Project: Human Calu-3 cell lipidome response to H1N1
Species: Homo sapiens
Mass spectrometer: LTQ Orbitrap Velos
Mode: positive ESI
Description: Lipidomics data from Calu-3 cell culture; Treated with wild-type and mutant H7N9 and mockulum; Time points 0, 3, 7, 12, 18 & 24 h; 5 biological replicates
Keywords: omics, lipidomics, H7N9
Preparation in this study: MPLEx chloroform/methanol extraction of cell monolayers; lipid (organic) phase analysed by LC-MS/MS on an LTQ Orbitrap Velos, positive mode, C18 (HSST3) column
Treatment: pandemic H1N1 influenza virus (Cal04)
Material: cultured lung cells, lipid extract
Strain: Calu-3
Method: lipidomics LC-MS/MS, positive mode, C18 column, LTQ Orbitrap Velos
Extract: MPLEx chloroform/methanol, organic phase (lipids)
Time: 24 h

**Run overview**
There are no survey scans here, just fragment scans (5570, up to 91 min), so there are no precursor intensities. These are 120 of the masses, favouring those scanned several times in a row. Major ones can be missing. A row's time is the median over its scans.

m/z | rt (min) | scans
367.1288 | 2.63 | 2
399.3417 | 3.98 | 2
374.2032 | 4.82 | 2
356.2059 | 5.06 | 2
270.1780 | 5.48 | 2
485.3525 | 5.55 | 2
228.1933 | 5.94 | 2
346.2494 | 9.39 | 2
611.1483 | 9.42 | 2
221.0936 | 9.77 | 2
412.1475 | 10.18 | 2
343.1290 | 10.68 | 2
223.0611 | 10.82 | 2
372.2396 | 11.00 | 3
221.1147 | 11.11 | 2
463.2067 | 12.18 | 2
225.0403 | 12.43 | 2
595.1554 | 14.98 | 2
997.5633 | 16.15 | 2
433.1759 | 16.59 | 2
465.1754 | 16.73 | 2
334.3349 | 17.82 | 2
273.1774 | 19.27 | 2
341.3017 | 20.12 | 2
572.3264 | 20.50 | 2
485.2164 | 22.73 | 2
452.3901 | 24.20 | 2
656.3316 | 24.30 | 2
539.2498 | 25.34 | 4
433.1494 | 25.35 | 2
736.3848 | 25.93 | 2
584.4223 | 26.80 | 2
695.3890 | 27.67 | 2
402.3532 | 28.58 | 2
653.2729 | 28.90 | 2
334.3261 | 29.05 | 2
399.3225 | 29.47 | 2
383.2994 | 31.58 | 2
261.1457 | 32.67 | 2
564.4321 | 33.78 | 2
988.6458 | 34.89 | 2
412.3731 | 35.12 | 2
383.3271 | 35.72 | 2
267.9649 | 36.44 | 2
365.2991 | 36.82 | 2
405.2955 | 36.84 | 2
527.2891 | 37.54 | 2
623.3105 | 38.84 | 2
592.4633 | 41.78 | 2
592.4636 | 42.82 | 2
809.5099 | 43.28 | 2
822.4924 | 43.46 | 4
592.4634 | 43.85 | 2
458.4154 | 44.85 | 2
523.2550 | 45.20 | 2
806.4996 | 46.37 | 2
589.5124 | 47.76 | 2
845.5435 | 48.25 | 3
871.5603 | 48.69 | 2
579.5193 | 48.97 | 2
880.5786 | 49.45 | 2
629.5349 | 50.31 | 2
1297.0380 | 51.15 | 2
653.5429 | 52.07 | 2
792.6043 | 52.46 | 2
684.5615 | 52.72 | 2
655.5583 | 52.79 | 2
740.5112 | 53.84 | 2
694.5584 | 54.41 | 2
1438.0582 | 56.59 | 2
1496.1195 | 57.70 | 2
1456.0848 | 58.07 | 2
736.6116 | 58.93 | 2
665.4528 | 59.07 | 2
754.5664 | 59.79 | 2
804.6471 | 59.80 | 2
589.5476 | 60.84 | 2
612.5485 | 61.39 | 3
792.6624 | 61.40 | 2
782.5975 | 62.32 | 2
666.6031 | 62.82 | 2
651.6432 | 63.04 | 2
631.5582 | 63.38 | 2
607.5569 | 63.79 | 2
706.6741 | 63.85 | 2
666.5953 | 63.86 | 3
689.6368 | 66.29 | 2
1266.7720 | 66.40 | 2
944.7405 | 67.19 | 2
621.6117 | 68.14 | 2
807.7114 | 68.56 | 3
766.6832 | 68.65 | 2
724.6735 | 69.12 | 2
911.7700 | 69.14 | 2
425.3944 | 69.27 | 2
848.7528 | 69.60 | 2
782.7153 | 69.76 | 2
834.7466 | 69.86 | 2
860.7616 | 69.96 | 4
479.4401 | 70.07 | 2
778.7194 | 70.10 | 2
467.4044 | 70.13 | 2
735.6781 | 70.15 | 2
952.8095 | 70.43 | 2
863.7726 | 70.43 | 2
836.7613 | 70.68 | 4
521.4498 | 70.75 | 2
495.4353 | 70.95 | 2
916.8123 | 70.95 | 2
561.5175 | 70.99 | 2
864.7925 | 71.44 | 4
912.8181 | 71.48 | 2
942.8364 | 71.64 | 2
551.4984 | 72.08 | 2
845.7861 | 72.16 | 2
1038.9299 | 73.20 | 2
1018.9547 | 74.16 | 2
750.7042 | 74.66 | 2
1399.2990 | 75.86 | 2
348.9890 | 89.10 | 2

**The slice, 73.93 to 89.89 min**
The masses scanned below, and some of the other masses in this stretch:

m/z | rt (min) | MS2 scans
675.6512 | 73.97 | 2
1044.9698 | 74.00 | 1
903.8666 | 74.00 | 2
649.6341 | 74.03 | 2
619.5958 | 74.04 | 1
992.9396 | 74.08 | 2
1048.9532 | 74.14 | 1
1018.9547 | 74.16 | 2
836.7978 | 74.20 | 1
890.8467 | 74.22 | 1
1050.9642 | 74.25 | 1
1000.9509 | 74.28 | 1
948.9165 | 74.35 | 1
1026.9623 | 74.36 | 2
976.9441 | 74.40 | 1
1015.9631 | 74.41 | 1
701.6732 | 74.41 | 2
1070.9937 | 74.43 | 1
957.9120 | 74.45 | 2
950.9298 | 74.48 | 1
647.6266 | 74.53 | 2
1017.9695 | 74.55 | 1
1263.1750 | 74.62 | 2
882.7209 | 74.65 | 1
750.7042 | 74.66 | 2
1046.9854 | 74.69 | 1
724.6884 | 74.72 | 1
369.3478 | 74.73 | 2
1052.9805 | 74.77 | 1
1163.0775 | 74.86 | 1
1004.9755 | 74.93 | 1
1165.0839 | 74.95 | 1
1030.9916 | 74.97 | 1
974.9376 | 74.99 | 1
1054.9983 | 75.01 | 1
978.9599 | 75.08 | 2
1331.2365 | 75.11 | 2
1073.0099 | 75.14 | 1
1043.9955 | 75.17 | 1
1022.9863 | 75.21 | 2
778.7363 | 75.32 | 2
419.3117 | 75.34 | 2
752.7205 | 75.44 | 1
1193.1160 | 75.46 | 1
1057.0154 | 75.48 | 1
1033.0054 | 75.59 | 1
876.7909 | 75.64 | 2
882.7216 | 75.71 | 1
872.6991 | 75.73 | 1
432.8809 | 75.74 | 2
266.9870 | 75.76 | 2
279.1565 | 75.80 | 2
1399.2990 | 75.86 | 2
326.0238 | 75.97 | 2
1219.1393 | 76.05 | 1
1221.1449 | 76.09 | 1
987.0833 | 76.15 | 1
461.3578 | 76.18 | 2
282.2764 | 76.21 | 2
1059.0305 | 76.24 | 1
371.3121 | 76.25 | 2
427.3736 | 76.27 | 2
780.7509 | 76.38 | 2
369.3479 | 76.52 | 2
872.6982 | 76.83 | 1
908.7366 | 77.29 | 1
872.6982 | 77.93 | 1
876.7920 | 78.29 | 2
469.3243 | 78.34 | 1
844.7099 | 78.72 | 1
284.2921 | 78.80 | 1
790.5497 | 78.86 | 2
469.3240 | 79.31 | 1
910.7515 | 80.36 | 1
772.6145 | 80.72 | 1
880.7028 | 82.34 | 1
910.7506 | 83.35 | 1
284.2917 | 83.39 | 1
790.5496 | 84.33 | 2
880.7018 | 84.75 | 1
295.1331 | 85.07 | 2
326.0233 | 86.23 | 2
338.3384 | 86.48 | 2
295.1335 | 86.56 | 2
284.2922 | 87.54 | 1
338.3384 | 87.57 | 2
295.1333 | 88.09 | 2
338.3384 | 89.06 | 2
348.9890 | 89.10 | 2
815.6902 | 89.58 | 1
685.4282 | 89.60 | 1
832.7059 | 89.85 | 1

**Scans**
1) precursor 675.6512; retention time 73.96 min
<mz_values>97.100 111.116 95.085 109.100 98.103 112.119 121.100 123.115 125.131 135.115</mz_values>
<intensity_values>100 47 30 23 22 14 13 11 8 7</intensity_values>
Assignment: Low-mass fragments fit 135.115 C10H15+, 125.131 C9H17+, 123.115 C9H15+, 121.100 C9H13+, 111.116 C8H15+, 109.100 C8H13+, 97.100 C7H13+, 95.085 C7H11+.

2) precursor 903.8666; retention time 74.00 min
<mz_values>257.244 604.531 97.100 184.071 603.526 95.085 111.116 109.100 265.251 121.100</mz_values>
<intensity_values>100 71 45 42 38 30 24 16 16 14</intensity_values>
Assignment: Low-mass fragments fit 121.100 C9H13+, 111.116 C8H15+, 109.100 C8H13+, 97.100 C7H13+, 95.085 C7H11+.

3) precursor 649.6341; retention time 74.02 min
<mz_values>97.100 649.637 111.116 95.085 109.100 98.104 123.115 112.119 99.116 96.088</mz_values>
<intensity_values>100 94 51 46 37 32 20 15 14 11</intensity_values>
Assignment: Formula candidates: C45H81N2+ 0.15. Low-mass fragments fit 123.115 C9H15+, 111.116 C8H15+, 109.100 C8H13+, 99.116 C7H15+, 97.100 C7H13+, 95.085 C7H11+.

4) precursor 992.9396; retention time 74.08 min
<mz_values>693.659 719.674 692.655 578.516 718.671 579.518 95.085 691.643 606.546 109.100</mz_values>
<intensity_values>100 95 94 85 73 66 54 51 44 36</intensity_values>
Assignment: Low-mass fragments fit 109.100 C8H13+, 95.085 C7H11+.

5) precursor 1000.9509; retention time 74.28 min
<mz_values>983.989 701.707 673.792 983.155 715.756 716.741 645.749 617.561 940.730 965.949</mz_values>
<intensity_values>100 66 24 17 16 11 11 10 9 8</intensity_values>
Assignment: Tentative composition C65H126NO5+. This scan alone may not settle the call.

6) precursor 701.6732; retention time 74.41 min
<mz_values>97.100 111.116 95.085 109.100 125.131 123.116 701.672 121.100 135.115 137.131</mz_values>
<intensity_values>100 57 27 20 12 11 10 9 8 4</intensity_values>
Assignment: Formula candidates: C47H89O3+ 0.82. Top candidate: [M+H]+ of C47H88O3. Under C47H89O3+: peaks explained: 137.131 C10H17+, 135.115 C10H15+, 125.131 C9H17+, 123.116 C9H15+, 121.100 C9H13+, 111.116 C8H15+, 109.100 C8H13+, 97.100 C7H13+, 95.085 C7H11+.

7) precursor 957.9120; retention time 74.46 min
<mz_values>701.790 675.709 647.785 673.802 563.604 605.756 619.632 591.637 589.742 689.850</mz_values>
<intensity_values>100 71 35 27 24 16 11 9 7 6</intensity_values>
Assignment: Tentative composition C63H121O5+. This scan alone may not settle the call.

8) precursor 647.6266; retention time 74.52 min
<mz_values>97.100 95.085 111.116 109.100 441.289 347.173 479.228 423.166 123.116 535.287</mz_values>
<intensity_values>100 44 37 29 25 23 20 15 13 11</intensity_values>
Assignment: Formula candidates: C43H83O3+ 0.23. Low-mass fragments fit 123.116 C9H15+, 111.116 C8H15+, 109.100 C8H13+, 97.100 C7H13+, 95.085 C7H11+.

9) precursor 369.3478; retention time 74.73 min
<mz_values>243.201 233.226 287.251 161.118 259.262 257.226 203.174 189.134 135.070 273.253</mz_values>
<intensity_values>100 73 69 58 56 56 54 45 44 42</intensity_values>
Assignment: Composition C27H45+; not identified further. This scan alone may not settle the call. Some main peaks are unassigned, so the spectrum may be mixed.

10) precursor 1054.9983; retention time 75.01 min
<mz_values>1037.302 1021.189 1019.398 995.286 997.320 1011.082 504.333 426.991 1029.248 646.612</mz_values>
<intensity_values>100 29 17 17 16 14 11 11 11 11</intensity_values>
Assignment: Tentative composition C69H132NO5+. Another ion of the same compound would help confirm this.

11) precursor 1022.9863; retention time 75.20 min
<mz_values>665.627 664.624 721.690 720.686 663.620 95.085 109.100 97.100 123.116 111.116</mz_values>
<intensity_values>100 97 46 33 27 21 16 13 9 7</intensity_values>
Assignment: Tentative composition C65H130NO6+. The selected precursor is its M+2 isotope peak.

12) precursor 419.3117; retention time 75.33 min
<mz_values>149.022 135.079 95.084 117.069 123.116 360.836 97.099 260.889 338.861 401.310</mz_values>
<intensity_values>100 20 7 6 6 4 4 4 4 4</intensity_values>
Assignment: Likely formula C26H42O4 ([M+H]+, ion C26H43O4+).
Annotated peaks: 95.084: C7H11+; 117.069: C9H9+; 123.116: C9H15+; 135.079: C9H11O+; 149.022: C8H5O3+

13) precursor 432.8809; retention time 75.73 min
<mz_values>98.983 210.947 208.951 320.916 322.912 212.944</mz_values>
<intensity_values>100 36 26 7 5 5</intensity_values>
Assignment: Reads as inorganic or metal-containing ion.

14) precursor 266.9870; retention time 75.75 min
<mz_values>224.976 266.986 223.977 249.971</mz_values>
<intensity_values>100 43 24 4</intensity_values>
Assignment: Reads as inorganic or metal-containing ion.

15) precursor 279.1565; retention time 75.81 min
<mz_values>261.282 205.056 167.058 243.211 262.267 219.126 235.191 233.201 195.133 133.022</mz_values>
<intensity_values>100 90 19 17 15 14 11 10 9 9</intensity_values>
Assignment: Composition C16H23O4+; not identified further. This scan alone may not settle the call. Some main peaks are unassigned, so the spectrum may be mixed.

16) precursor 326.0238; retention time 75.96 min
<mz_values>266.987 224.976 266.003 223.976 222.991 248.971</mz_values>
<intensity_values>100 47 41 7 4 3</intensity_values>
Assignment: Reads as inorganic or metal-containing ion. This scan alone may not settle the call.

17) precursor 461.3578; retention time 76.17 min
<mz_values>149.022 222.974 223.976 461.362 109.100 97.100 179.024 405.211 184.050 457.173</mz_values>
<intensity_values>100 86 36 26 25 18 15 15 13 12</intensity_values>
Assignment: Tentative composition C29H49O4+. This scan alone may not settle the call.

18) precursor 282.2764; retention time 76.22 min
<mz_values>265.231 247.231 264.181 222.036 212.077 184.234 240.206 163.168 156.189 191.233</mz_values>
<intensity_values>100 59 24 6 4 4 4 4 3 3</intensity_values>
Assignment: Tentative composition C18H36NO+. Some main peaks are unassigned, so the spectrum may be mixed.

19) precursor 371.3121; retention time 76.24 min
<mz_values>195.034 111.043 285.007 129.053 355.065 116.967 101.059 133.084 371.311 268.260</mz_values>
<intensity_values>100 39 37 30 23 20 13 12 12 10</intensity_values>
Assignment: Composition C22H43O4+; not identified further.

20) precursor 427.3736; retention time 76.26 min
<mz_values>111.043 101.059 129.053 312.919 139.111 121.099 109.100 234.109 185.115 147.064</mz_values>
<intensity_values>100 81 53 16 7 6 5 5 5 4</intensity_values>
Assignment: Likely formula C26H50O4 ([M+H]+, ion C26H51O4+). Likely class: Fatty Acyls.
Candidates for C26H50O4 [M+H]+, with the chance of each: 0.21 bis(8-methylnonyl) hexanedioate, CC(C)CCCCCCCOC(=O)CCCCC(=O)OCCCCCCCC(C)C; 0.08 didecyl hexanedioate, CCCCCCCCCCOC(=O)CCCCC(=O)OCCCCCCCCCC; 0.03 bis(5-methyl-2-propan-2-ylhexyl) hexanedioate, CC(C)CCC(COC(=O)CCCCC(=O)OCC(CCC(C)C)C(C)C)C(C)C; 0.68 not listed
Annotated peaks: 101.059: C5H9O2+; 109.100: C8H13+; 111.043: C6H7O2+; 121.099: C9H13+; 129.053: C6H9O3+; 139.111: C9H15O+; 147.064: C6H11O4+; 185.115: C10H17O3+

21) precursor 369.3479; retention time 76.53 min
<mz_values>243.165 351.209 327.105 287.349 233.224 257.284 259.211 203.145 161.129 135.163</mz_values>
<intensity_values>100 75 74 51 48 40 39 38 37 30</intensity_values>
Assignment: Tentative composition C27H45+. This scan alone may not settle the call. Some main peaks are unassigned, so the spectrum may be mixed.

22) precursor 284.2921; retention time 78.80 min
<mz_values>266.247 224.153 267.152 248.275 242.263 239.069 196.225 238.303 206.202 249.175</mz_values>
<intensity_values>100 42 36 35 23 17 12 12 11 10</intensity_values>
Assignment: Tentative composition C18H38NO+. Some main peaks are unassigned, so the spectrum may be mixed.

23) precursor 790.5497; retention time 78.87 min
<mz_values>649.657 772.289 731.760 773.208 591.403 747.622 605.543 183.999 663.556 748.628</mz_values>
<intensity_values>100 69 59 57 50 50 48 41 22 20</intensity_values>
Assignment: Level 3: PS 36:1 | C42H80NO10P | [M+H]+.
Annotated peaks: 183.999: C3H7NO6P+; 605.543: C39H73O4+

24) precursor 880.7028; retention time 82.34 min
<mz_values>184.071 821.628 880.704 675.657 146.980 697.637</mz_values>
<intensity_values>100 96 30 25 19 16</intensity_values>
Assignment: Tentative composition C50H100NNaO7P+.
Annotated peaks: 146.980: C2H5NaO4P+; 821.628: C47H91NaO7P+ loss of C3H9N; 880.704: C50H100NNaO7P+ precursor

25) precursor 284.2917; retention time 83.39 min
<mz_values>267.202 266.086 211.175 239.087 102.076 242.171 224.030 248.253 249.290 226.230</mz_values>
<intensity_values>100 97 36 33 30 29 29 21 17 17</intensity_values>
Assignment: Unassigned.

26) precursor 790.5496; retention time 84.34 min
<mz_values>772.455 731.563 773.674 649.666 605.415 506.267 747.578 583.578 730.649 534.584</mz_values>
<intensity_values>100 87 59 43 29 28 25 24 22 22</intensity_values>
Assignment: Composition C42H81NO10P+; not identified further. This scan alone may not settle the call.

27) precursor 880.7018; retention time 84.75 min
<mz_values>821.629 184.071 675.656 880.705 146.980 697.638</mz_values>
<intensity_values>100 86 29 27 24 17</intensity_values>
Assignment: Likely the lipid PC O-42:1 (C50H100NO7P, [M+Na]+).
Annotated peaks: 146.980: C2H5NaO4P+; 697.638: C45H86NaO3+; 821.629: C47H91NaO7P+ loss of C3H9N; 880.705: C50H100NNaO7P+ precursor

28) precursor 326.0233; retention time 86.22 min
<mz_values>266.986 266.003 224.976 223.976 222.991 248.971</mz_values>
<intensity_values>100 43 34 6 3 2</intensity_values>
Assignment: Formula C12H11N3O4S2 ([M+H]+), rings plus double bonds: 9. No structure assigned.
Annotated peaks: 224.976: C8H5N2O2S2+; 266.003: C10H8N3O2S2+ loss of C2H4O2; 266.986: C10H7N2O3S2+ loss of C2H5NO

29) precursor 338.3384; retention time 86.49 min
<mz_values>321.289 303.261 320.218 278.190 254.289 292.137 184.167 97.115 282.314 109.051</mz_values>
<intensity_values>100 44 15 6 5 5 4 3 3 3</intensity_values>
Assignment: Composition C22H44NO+; not identified further. This scan alone may not settle the call. Some main peaks are unassigned, so the spectrum may be mixed.

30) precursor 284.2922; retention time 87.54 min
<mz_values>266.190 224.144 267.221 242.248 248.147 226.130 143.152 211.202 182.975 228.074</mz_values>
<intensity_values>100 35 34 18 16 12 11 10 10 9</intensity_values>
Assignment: Tentative composition C18H38NO+. Some main peaks are unassigned, so the spectrum may be mixed.

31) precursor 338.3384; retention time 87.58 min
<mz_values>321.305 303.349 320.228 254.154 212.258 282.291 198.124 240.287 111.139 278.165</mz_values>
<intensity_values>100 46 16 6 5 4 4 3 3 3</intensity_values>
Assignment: Composition C22H44NO+; not identified further. This scan alone may not settle the call.

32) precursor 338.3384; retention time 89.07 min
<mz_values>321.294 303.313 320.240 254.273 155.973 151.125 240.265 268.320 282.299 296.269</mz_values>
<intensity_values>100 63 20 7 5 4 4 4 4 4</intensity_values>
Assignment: Composition C22H44NO+; not identified further. This scan alone may not settle the call. Some main peaks are unassigned, so the spectrum may be mixed.

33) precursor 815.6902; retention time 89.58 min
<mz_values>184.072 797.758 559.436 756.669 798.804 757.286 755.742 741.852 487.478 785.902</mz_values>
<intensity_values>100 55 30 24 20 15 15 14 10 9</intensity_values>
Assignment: Fragments are those of a sphingomyelin. Mass fits SM 42:1;O2, C47H95N2O6P, as [M+H]+.
Annotated peaks: 184.072: C5H15NO4P+; 487.478: C29H63N2O3+

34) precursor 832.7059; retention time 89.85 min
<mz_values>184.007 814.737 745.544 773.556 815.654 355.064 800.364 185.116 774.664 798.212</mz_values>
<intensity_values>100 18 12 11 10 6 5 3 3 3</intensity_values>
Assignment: Tentative composition C50H94N3O6+. Another ion of the same compound would help confirm this. Some main peaks are unassigned, so the spectrum may be mixed.

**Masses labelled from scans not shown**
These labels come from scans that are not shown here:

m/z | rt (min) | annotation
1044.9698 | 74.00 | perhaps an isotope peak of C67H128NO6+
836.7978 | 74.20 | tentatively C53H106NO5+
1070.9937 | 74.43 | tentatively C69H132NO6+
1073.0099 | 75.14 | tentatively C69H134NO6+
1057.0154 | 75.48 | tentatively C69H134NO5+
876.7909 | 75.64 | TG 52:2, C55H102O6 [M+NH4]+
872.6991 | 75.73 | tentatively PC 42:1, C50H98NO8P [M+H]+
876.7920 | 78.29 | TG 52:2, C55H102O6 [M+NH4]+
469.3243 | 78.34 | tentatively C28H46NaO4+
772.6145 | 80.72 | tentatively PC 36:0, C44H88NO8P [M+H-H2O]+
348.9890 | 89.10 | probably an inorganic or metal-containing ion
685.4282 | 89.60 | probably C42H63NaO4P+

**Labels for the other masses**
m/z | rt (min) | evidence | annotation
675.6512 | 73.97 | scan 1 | unlabelled
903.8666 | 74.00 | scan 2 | unlabelled
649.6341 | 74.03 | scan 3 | unlabelled
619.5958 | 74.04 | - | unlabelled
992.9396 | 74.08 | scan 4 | unlabelled
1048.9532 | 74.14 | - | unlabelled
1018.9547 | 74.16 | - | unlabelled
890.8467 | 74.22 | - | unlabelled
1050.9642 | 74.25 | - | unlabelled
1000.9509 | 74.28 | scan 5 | tentatively C65H126NO5+
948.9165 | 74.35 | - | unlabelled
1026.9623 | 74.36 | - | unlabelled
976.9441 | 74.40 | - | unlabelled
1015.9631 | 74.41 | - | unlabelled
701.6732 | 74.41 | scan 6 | unlabelled
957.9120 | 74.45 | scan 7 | tentatively C63H121O5+
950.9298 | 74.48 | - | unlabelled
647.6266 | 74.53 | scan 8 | unlabelled
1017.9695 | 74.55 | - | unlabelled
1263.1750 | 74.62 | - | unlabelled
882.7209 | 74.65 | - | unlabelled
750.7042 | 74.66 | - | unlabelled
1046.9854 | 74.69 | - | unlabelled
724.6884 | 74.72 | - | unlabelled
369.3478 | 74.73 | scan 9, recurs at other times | probably C27H45+ (the spectrum may be mixed) (perhaps background, or a peak's tail)
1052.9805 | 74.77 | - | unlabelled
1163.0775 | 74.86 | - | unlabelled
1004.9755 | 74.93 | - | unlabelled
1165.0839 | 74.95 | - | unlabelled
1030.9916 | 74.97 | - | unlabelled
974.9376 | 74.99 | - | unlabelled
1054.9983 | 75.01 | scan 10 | tentatively C69H132NO5+
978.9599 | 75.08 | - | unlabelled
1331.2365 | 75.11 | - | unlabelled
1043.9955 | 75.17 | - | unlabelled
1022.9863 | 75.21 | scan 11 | perhaps an isotope peak of C65H130NO6+
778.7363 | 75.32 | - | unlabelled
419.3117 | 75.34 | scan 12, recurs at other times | probably C26H42O4 [M+H]+ (perhaps background, or a peak's tail)
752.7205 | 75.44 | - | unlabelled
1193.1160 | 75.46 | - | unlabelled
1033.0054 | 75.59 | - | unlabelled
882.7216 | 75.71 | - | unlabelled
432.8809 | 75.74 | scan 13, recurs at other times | probably an inorganic or metal-containing ion (perhaps background, or a peak's tail)
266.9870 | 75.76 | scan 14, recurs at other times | probably an inorganic or metal-containing ion (perhaps background, or a peak's tail)
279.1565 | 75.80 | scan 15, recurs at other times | probably C16H23O4+ (the spectrum may be mixed) (perhaps background, or a peak's tail)
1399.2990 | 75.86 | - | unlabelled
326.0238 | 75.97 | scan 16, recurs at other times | probably an inorganic or metal-containing ion (perhaps background, or a peak's tail)
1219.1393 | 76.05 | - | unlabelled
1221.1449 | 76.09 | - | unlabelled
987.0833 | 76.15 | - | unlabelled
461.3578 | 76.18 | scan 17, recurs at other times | tentatively C29H49O4+ (perhaps background, or a peak's tail)
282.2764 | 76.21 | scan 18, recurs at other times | tentatively C18H36NO+ (the spectrum may be mixed) (perhaps background, or a peak's tail)
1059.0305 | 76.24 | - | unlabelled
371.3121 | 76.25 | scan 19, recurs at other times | probably C22H43O4+ (perhaps background, or a peak's tail)
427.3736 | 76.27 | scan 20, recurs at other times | probably C26H50O4 [M+H]+ (perhaps background, or a peak's tail)
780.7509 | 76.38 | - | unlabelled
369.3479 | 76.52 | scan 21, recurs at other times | tentatively C27H45+ (the spectrum may be mixed) (perhaps background, or a peak's tail)
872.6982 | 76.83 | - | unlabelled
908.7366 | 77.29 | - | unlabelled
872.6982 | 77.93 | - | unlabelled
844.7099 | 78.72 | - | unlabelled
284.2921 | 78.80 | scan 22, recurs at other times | tentatively C18H38NO+ (the spectrum may be mixed) (perhaps background, or a peak's tail)
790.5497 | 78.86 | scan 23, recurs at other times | PS 36:1, C42H80NO10P [M+H]+ (perhaps background, or a peak's tail)
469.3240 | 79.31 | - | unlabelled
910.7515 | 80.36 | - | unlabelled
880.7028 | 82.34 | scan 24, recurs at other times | tentatively C50H100NNaO7P+ (perhaps background, or a peak's tail)
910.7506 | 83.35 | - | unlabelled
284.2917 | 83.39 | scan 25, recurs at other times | unlabelled (perhaps background, or a peak's tail)
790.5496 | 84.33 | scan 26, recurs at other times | probably C42H81NO10P+ (perhaps background, or a peak's tail)
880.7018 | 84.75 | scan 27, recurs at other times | likely PC O-42:1, C50H100NO7P [M+Na]+ (perhaps background, or a peak's tail)
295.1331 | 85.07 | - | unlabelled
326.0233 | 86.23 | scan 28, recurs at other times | probably C12H11N3O4S2 [M+H]+ (perhaps background, or a peak's tail)
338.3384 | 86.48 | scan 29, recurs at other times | probably C22H44NO+ (the spectrum may be mixed) (perhaps background, or a peak's tail)
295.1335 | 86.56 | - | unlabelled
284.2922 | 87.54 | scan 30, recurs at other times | tentatively C18H38NO+ (the spectrum may be mixed) (perhaps background, or a peak's tail)
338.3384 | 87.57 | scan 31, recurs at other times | probably C22H44NO+ (perhaps background, or a peak's tail)
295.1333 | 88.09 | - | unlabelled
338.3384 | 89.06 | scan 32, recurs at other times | probably C22H44NO+ (the spectrum may be mixed) (perhaps background, or a peak's tail)
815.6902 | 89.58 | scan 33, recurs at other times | SM 42:1;O2, C47H95N2O6P [M+H]+ (perhaps background, or a peak's tail)
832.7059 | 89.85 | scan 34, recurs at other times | tentatively C50H94N3O6+ (the spectrum may be mixed) (perhaps background, or a peak's tail)